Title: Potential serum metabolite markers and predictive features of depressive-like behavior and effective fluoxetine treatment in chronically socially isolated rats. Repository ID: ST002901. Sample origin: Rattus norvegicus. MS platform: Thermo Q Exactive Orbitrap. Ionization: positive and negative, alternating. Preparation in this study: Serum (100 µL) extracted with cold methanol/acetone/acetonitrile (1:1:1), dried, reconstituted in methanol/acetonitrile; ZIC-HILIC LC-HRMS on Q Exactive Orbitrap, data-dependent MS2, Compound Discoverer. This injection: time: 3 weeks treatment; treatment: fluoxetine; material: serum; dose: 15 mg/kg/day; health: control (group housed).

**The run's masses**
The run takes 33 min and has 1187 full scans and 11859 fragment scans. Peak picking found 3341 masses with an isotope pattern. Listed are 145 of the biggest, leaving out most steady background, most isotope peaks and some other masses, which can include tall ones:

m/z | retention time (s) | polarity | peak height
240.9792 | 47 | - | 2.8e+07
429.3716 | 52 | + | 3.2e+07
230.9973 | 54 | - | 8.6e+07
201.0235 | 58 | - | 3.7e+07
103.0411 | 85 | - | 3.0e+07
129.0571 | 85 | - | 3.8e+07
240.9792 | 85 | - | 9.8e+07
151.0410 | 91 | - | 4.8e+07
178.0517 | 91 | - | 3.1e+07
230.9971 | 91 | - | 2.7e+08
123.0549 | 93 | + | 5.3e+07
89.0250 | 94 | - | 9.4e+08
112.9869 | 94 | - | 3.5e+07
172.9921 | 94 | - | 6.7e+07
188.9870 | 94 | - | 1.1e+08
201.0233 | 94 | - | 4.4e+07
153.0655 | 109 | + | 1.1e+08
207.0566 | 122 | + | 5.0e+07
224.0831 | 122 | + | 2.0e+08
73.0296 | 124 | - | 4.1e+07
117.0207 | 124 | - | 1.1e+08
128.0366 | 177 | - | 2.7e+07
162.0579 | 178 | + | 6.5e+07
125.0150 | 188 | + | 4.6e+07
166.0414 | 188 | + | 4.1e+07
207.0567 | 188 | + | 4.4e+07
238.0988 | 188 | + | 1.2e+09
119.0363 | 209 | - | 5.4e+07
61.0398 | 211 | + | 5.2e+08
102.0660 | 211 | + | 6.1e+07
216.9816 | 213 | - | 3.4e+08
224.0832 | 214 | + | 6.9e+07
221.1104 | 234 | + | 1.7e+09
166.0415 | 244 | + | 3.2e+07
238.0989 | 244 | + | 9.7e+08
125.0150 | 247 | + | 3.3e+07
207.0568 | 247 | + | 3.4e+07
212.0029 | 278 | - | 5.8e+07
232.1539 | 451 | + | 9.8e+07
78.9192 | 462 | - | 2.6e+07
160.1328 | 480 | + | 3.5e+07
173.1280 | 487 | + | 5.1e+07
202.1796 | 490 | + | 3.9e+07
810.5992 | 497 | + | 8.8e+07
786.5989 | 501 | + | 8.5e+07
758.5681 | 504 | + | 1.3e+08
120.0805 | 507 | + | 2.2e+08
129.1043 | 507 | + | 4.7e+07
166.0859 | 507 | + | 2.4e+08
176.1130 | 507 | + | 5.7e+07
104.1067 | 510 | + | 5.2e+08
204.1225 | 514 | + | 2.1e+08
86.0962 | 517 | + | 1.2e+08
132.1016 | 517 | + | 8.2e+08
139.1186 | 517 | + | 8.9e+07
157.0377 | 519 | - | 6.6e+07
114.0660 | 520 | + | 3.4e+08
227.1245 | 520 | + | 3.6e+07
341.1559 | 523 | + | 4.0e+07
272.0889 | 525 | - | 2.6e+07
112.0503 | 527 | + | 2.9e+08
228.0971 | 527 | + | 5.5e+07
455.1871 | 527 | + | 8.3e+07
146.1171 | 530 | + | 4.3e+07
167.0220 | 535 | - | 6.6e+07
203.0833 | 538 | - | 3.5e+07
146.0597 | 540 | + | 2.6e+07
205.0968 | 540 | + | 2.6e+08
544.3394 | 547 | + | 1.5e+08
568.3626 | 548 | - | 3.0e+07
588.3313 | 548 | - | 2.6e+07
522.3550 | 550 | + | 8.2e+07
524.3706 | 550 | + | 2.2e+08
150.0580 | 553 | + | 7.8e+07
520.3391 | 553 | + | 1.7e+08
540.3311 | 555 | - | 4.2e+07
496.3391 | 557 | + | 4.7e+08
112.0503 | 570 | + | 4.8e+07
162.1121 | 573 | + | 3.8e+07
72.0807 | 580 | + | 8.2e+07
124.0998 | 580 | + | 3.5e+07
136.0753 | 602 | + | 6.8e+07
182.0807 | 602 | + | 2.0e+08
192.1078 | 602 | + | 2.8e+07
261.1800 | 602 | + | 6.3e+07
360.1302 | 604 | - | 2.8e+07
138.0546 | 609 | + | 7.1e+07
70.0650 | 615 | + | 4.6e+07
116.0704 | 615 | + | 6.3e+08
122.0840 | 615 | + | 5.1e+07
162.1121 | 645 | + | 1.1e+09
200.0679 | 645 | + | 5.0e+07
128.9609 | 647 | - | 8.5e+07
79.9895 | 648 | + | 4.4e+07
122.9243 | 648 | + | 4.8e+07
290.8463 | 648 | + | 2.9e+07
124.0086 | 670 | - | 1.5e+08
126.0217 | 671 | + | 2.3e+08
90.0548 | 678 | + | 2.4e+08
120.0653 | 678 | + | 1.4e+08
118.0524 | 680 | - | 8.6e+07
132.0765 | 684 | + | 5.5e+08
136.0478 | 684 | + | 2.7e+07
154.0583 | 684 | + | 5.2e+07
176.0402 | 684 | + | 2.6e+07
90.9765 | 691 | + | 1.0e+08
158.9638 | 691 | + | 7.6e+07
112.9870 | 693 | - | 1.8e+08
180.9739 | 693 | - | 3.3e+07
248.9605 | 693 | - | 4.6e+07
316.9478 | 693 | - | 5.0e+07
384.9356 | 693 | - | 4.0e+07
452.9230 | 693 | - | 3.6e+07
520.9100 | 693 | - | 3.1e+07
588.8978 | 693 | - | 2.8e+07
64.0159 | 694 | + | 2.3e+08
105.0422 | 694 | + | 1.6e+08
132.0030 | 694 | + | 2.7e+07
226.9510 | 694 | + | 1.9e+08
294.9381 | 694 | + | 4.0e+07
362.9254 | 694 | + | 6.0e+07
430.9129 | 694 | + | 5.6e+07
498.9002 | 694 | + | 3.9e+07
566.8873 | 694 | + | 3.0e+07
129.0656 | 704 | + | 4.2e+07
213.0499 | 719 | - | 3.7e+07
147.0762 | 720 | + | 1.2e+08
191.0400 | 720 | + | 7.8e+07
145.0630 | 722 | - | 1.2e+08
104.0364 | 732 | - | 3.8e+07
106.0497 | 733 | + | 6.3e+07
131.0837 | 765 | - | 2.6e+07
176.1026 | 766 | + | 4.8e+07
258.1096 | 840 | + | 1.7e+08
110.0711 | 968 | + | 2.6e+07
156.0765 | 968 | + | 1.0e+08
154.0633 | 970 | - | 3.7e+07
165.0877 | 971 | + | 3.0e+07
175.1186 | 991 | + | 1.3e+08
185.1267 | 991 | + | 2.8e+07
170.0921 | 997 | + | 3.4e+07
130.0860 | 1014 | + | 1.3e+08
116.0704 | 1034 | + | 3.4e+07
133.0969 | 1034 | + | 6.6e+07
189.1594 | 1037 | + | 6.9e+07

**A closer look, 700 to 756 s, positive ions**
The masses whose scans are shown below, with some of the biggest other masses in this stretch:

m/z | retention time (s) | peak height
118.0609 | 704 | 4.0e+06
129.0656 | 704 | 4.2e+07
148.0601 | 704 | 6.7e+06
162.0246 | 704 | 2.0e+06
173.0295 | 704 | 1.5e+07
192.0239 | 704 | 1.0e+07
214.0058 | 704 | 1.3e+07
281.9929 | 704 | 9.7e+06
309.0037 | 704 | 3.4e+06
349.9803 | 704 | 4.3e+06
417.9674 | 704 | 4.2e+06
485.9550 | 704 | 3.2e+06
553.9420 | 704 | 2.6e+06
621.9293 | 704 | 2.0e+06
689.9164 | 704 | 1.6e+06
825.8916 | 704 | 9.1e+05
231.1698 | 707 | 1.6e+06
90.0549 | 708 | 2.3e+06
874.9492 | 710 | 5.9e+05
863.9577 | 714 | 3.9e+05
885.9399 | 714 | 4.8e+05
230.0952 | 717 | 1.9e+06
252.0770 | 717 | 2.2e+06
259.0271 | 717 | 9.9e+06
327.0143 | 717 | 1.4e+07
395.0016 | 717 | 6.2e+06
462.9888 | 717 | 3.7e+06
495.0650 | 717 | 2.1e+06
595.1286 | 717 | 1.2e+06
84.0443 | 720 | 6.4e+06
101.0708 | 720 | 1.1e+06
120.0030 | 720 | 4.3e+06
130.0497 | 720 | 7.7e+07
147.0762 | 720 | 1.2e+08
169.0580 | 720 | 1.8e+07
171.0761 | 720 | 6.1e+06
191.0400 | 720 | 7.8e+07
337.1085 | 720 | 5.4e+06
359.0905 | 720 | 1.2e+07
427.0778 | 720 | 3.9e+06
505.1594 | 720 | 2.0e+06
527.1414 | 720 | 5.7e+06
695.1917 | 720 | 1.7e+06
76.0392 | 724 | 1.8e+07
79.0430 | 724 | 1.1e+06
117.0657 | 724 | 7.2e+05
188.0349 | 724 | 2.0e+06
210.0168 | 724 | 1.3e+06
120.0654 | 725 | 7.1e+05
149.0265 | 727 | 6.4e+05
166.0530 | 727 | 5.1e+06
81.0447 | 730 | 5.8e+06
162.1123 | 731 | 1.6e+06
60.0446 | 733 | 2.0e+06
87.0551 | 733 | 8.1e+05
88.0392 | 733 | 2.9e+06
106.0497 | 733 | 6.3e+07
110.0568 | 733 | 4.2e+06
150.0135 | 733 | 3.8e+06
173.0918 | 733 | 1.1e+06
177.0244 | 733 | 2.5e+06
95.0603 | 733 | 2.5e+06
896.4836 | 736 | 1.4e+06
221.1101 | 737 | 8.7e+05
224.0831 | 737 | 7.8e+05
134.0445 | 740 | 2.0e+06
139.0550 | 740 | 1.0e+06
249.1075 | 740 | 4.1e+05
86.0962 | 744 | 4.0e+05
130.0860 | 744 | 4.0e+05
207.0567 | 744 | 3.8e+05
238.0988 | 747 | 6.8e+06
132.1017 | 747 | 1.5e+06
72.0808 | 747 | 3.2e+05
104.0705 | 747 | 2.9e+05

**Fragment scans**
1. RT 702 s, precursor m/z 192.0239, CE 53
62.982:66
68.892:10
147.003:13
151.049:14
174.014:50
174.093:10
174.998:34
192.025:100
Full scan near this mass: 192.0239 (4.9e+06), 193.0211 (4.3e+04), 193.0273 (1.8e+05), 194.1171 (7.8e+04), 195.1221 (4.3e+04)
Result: Losses from the precursor: NH3 to 174.998, H2O to 174.014, CH3NO to 147.003, C5H7NO3 to 62.982.

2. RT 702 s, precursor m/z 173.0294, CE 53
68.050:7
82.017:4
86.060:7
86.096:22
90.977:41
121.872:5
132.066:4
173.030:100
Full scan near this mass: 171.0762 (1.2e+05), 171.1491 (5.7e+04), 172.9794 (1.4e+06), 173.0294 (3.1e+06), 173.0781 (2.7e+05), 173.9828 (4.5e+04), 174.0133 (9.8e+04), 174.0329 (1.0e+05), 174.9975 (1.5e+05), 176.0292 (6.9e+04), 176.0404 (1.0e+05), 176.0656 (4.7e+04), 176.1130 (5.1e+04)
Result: Unassigned.

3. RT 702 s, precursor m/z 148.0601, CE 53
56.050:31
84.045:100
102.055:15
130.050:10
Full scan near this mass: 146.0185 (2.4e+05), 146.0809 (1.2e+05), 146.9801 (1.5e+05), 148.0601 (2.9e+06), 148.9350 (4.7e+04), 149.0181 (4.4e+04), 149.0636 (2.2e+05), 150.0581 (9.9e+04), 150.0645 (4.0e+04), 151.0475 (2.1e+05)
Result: glutamic acid, NC(CCC(=O)O)C(=O)O; C5H9NO4, [M+H]+. No standard was run. (p = 0.92).
Candidates for C5H9NO4 [M+H]+, with the chance of each:
- glutamic acid, NC(CCC(=O)O)C(=O)O, p=0.92
- not listed, p=0.08

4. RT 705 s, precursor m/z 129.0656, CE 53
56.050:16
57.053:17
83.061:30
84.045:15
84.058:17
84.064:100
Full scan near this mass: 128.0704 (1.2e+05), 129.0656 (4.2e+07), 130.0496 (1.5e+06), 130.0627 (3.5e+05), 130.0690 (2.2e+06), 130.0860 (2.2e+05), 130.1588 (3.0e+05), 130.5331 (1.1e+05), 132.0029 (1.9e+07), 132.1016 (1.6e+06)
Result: Losses from the precursor: CH3NO to 84.045, CH2O2 to 83.061. Ion formula C5H9N2O2+; adduct and structure open. Much of the strong signal is not assigned to this ion.

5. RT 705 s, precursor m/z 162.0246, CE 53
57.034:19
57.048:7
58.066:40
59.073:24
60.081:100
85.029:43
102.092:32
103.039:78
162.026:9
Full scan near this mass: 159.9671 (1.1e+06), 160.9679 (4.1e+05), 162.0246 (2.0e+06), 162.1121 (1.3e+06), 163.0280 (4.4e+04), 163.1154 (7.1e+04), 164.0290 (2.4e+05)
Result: Not annotated.

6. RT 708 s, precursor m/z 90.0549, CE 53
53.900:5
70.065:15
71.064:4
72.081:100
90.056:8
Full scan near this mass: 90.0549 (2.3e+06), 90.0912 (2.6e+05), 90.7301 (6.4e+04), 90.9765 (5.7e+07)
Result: Ion formula C3H8NO2+; adduct and structure open. A better scan would help confirm this. Much of the strong signal is not assigned to this ion.

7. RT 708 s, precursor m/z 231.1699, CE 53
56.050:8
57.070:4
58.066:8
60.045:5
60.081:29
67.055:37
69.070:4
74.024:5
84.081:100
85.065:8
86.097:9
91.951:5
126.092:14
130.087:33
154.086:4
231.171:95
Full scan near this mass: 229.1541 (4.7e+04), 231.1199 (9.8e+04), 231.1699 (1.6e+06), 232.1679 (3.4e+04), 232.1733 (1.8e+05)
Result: Likely (5-acetamido-5-carboxypentyl)-trimethylazanium, CC(=O)NC(CCCC[N+](C)(C)C)C(=O)O (C11H23N2O3, [M]+). (p = 0.76).
Candidates for C11H23N2O3 [M]+, with the chance of each:
- (5-acetamido-5-carboxypentyl)-trimethylazanium, CC(=O)NC(CCCC[N+](C)(C)C)C(=O)O, p=0.76
- not listed, p=0.24

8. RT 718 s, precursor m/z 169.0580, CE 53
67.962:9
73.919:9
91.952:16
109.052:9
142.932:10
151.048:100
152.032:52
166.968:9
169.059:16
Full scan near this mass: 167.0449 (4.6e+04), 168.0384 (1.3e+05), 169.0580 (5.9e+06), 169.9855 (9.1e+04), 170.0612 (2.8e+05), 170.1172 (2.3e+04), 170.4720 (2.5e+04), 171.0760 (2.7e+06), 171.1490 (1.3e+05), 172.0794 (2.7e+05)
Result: Losses from the precursor: NH3 to 152.032, H2O to 151.048. Likely Glutamine, NC(=O)CCC(N)C(=O)O (C5H10N2O3, [M+Na]+). A better scan would help confirm this. (p = 0.87).
Candidates for C5H10N2O3 [M+Na]+, with the chance of each:
- Glutamine, NC(=O)CCC(N)C(=O)O, p=0.87
- not listed, p=0.13

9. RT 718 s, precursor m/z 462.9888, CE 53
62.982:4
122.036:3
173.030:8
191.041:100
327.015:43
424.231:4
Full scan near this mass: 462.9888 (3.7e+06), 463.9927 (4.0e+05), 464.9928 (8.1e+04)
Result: Candidate ion formulas, none certain: C18H11N2O9S2+, score 0.09.

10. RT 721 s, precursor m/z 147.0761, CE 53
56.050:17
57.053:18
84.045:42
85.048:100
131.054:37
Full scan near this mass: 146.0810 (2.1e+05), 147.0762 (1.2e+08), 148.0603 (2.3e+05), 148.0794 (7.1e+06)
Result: Appears at about the same time as scan 8, and the two masses fit one molecule, C5H10N2O3, as [M+Na]+ there and [M+H]+ here. That would make the ion C5H11N2O3+.

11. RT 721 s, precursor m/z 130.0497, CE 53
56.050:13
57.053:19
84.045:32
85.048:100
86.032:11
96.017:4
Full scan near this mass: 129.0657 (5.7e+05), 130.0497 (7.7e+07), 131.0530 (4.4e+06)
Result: Losses from the precursor: CH2O2 to 84.045, C2H2O3 to 56.050. Ion formula C5H8NO3+; adduct and structure open. Much of the strong signal is not assigned to this ion.

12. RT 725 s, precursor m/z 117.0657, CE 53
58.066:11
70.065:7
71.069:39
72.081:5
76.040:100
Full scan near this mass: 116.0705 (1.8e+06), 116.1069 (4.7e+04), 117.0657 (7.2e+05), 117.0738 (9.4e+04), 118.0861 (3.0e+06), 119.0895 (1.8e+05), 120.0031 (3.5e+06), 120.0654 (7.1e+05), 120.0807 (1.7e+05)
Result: Ion formula C4H9N2O2+; adduct and structure open. (p = 1.00)

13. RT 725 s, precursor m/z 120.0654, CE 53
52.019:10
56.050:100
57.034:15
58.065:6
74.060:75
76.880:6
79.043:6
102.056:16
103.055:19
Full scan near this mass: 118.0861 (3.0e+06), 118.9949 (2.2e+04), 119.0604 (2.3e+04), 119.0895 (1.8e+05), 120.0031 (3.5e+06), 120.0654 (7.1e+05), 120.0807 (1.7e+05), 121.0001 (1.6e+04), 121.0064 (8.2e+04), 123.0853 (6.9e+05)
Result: Likely formula C4H9NO3 ([M+H]+, ion C4H10NO3+). (p = 0.97).
Candidates for C4H9NO3 [M+H]+, with the chance of each:
- threonine, CC(O)C(N)C(=O)O, p=0.16
- not listed, p=0.84

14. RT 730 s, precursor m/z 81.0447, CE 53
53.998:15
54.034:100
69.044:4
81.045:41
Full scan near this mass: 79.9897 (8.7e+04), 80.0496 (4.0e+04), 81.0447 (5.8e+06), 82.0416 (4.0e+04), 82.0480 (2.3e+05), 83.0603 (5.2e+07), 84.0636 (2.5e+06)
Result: Ion formula C4H5N2+; adduct and structure open. (p = 0.98)

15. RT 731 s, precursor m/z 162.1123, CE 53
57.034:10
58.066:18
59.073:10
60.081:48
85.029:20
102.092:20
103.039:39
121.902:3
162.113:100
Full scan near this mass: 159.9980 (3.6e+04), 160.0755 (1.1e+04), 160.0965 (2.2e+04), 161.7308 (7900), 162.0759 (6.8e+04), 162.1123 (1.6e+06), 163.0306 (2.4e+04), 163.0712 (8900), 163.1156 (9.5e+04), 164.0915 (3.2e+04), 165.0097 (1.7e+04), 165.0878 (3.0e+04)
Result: Ion formula C7H16NO3+; adduct and structure open. (p = 1.00)

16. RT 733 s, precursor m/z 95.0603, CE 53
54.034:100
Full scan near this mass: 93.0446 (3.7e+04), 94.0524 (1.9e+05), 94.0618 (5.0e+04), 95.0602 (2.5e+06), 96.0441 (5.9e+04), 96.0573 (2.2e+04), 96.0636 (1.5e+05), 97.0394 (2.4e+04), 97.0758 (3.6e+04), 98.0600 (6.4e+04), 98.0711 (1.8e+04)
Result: Ion formula C5H7N2+; adduct and structure open. (p = 1.00)

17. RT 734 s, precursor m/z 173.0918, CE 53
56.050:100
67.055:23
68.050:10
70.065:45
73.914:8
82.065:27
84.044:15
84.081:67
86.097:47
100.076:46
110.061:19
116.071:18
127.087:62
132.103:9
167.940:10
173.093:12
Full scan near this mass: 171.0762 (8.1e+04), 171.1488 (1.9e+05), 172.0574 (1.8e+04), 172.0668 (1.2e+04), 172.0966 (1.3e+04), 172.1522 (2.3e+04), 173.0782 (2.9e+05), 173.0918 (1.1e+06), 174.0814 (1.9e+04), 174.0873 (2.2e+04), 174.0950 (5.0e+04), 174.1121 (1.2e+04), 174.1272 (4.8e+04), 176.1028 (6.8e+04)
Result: Ion formula C7H13N2O3+; adduct and structure open. (p = 1.00) Likely class: Carboxylic acids and derivatives.

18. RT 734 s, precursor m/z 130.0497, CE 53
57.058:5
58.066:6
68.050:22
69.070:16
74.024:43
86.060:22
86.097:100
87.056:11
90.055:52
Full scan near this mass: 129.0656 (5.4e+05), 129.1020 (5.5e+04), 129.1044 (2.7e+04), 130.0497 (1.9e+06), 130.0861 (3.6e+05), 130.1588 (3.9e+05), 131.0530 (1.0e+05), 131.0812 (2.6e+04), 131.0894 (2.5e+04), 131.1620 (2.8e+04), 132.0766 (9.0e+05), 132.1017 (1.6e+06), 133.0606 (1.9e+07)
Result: Losses from the precursor: CO2 to 86.060. Ion formula C5H8NO3+; adduct and structure open. (p = 1.00)

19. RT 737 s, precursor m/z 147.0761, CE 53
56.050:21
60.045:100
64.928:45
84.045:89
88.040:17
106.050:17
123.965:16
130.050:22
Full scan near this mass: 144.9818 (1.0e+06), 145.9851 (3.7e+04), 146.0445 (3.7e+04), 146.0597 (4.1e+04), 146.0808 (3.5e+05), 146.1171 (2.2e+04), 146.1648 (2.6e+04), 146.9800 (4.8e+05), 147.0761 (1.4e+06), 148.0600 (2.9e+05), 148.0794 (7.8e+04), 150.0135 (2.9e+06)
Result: This mass peaks at the same time as that of scan 8, and the two masses fit one molecule, C5H10N2O3, as [M+Na]+ there and [M+H]+ here. The ion is then C5H11N2O3+.

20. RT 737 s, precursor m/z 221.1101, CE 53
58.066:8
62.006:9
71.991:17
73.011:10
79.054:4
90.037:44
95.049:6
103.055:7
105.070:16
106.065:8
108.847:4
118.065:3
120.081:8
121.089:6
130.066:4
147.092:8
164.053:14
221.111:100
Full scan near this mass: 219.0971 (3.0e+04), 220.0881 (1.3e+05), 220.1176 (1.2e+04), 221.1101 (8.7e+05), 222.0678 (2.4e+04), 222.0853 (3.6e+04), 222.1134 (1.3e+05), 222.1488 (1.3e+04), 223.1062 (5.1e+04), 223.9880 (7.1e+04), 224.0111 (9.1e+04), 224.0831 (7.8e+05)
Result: Xylazine, C12H16N2S, [M+H]+, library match (level 2). SMILES Cc1cccc(C)c1NC1=NCCCS1

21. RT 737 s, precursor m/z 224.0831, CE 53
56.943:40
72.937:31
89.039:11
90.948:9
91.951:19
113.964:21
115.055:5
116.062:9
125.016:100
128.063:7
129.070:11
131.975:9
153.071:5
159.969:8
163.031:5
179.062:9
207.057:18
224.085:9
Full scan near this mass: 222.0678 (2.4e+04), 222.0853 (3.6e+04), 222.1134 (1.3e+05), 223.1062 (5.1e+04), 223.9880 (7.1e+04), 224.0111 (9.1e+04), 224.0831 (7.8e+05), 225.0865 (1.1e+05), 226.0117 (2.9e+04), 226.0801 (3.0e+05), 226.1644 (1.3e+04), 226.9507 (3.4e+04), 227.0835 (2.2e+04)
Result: Ion formula C12H15ClNO+; adduct and structure open. (p = 1.00) Likely class: Benzene and substituted derivatives.

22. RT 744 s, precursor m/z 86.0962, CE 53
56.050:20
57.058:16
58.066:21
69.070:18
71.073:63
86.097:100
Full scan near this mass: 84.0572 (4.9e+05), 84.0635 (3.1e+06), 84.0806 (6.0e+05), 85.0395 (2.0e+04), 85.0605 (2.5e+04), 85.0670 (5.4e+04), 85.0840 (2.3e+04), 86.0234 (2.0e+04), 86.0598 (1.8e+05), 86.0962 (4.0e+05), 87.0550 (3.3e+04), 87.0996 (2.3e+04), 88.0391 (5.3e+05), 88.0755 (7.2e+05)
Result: Ion formula C5H12N+; adduct and structure open. (p = 1.00)

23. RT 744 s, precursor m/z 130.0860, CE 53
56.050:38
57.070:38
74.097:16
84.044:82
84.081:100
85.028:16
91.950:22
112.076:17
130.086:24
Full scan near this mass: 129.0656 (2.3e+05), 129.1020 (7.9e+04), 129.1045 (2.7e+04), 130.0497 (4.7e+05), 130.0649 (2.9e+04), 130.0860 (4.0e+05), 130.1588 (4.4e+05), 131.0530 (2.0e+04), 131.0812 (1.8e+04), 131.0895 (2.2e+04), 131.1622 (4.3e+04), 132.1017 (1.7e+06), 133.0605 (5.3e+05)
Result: Likely formula C6H11NO2 ([M+H]+, ion C6H12NO2+). (p = 0.93)

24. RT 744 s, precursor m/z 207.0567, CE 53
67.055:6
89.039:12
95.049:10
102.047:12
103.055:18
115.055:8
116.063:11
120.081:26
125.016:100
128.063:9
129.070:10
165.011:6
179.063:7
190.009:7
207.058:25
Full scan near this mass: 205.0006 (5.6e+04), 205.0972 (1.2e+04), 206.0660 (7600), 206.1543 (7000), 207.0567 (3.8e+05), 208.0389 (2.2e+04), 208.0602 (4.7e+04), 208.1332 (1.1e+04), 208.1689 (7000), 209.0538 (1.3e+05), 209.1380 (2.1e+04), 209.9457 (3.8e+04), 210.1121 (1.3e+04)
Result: Formula only (level 4): ion C12H12ClO+; adduct uncertain.

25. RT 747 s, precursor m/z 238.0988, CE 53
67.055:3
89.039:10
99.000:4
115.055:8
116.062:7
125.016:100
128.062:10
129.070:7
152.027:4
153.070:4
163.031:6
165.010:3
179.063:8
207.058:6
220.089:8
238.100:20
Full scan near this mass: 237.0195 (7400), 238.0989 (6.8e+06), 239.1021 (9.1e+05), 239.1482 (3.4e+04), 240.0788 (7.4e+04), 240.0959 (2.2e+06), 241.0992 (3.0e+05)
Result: Neutral formula C13H16ClNO ([M+H]+); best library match Ketamine, SMILES CNC1(c2ccccc2Cl)CCCCC1=O.

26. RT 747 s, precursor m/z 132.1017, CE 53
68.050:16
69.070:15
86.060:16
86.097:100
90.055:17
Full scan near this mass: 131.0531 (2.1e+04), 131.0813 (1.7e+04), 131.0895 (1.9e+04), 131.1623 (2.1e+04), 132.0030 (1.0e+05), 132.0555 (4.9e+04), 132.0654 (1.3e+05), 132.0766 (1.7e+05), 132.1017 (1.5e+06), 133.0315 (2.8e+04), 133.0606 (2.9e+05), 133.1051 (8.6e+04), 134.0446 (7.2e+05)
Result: Likely formula C6H13NO2 ([M+H]+, ion C6H14NO2+). (p = 0.85). Likely class: Carboxylic acids and derivatives.
Candidates for C6H13NO2 [M+H]+, with the chance of each:
- Leucine, CC(C)CC(N)C(=O)O, p=0.27
- Isoleucine, CCC(C)C(N)C(=O)O, p=0.07
- 2-(propylamino)propanoic acid, CCCNC(C)C(=O)O, p=0.04
- not listed, p=0.62

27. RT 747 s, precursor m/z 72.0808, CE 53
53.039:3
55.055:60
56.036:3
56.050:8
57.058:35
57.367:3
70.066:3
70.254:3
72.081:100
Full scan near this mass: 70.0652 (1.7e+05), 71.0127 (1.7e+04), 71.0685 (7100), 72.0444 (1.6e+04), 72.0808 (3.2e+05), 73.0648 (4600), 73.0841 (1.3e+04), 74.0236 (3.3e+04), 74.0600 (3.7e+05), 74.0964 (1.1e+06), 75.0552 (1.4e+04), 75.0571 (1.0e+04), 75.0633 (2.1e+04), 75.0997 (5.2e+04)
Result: Losses from the precursor: NH3 to 55.055. Likely formula C4H9N ([M+H]+, ion C4H10N+). (p = 0.90).
Candidates, with the chance of each:
- Pyrrolidine, C1CCNC1 as [M+H]+, p=0.24
- 1-amino-2-methylpropan-2-ol, CC(C)(O)CN as [M+H-H2O]+, p=0.05
- not listed, p=0.71

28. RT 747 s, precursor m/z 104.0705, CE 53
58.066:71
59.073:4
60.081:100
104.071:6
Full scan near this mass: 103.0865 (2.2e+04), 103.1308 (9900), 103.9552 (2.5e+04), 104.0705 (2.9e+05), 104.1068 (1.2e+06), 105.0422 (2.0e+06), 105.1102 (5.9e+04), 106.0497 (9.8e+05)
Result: Losses from the precursor: CO2 to 60.081, CH2O2 to 58.066. Likely formula C4H9NO2 ([M+H]+, ion C4H10NO2+). (p = 0.74) The spectrum may be mixed.

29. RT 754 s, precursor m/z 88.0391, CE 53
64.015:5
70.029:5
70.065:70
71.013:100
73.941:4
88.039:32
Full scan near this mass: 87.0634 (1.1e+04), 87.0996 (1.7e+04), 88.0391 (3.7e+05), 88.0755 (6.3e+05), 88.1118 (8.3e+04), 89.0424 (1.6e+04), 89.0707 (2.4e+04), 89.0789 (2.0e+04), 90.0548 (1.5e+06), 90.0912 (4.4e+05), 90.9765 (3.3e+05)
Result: Losses from the precursor: NH3 to 71.013. Ion formula C3H6NO2+; adduct and structure open. A better scan would help confirm this. (p = 0.98) The spectrum may be mixed.

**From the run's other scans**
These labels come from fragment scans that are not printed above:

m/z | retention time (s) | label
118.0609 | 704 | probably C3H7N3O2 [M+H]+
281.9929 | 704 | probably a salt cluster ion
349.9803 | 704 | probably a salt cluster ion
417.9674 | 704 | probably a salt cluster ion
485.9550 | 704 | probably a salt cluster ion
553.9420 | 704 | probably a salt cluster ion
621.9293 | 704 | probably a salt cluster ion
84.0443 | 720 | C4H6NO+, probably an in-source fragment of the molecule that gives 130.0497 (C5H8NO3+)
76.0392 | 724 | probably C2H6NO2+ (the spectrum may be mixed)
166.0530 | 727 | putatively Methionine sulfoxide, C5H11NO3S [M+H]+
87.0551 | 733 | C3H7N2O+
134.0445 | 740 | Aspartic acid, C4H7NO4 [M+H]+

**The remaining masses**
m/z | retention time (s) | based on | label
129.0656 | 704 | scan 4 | probably C5H9N2O2+ (the spectrum may be mixed)
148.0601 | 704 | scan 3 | glutamic acid, C5H9NO4 [M+H]+
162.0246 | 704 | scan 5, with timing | probably [M+2Na-H]+ of the molecule that gives 118.0609 (C3H7N3O2)
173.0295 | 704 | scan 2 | unknown
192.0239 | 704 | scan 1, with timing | probably [M+2Na-H]+ of the molecule that gives 148.0601 (glutamic acid)
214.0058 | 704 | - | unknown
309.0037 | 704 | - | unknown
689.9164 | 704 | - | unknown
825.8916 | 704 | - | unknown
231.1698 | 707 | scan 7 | likely (5-acetamido-5-carboxypentyl)-trimethylazanium, C11H23N2O3 [M]+
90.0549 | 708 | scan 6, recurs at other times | probably C3H8NO2+ (the spectrum may be mixed) (perhaps background, or a peak's tail)
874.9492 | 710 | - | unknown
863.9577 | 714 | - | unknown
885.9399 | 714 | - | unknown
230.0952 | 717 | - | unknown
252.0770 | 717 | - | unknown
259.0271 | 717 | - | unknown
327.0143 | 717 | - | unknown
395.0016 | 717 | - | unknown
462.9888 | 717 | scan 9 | unknown
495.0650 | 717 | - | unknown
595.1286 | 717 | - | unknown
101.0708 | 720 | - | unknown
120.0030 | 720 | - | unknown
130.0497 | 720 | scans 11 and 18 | probably C5H8NO3+ (the spectrum may be mixed)
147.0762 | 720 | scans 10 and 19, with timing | probably [M+H]+ of the molecule that gives 169.0580 (likely Glutamine)
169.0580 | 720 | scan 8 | likely Glutamine, C5H10N2O3 [M+Na]+
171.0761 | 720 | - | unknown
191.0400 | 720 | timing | probably [M+2Na-H]+ of the molecule that gives 169.0580 (likely Glutamine)
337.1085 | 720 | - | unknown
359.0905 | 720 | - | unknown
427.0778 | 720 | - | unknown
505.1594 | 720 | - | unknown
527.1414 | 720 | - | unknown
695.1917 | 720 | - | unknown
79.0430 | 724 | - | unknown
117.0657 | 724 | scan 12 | C4H9N2O2+
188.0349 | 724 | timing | probably [M+Na]+ of the molecule that gives 166.0530 (putatively Methionine sulfoxide)
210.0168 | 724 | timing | probably [M+2Na-H]+ of the molecule that gives 166.0530 (putatively Methionine sulfoxide)
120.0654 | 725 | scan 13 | probably C4H9NO3 [M+H]+
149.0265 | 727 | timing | probably [M+H-NH3]+ of the molecule that gives 166.0530 (putatively Methionine sulfoxide)
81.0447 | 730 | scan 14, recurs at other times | C4H5N2+ (perhaps background, or a peak's tail)
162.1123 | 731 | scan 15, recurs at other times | C7H16NO3+ (perhaps background, or a peak's tail)
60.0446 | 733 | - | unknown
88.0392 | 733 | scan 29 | probably C3H6NO2+ (the spectrum may be mixed)
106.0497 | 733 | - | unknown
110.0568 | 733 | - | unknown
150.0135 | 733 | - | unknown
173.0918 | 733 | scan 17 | C7H13N2O3+
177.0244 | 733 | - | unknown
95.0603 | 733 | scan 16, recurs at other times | C5H7N2+ (perhaps background, or a peak's tail)
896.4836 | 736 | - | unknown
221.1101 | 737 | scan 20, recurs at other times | putatively Xylazine, C12H16N2S [M+H]+ (perhaps background, or a peak's tail)
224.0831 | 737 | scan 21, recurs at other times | C12H15ClNO+ (perhaps background, or a peak's tail)
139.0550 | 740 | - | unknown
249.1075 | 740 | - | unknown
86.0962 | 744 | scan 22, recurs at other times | C5H12N+ (perhaps background, or a peak's tail)
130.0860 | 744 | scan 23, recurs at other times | probably C6H11NO2 [M+H]+ (perhaps background, or a peak's tail)
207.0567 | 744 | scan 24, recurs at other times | C12H12ClO+ (perhaps background, or a peak's tail)
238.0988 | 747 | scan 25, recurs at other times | putatively Ketamine, C13H16ClNO [M+H]+ (perhaps background, or a peak's tail)
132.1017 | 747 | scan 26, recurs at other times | probably C6H13NO2 [M+H]+ (perhaps background, or a peak's tail)
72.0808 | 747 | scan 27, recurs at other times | probably C4H9N [M+H]+ (perhaps background, or a peak's tail)
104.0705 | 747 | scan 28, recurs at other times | probably C4H9NO2 [M+H]+ (the spectrum may be mixed) (perhaps background, or a peak's tail)

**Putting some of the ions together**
- At 704 s, 2 masses probably come from one molecule, glutamic acid (C5H9NO4): 148.0601 [M+H]+ and 192.0239 [M+2Na-H]+.
- At 704 s, 2 masses probably come from one molecule, C3H7N3O2: 118.0609 [M+H]+ and 162.0246 [M+2Na-H]+.
- At 720 s, 3 masses probably come from one molecule, likely Glutamine (C5H10N2O3): 169.0580 [M+Na]+, 147.0762 [M+H]+ and 191.0400 [M+2Na-H]+.
- At 727 s, 4 masses probably come from one molecule, putatively Methionine sulfoxide (C5H11NO3S): 166.0530 [M+H]+, 188.0349 [M+Na]+, 210.0168 [M+2Na-H]+ and 149.0265 [M+H-NH3]+.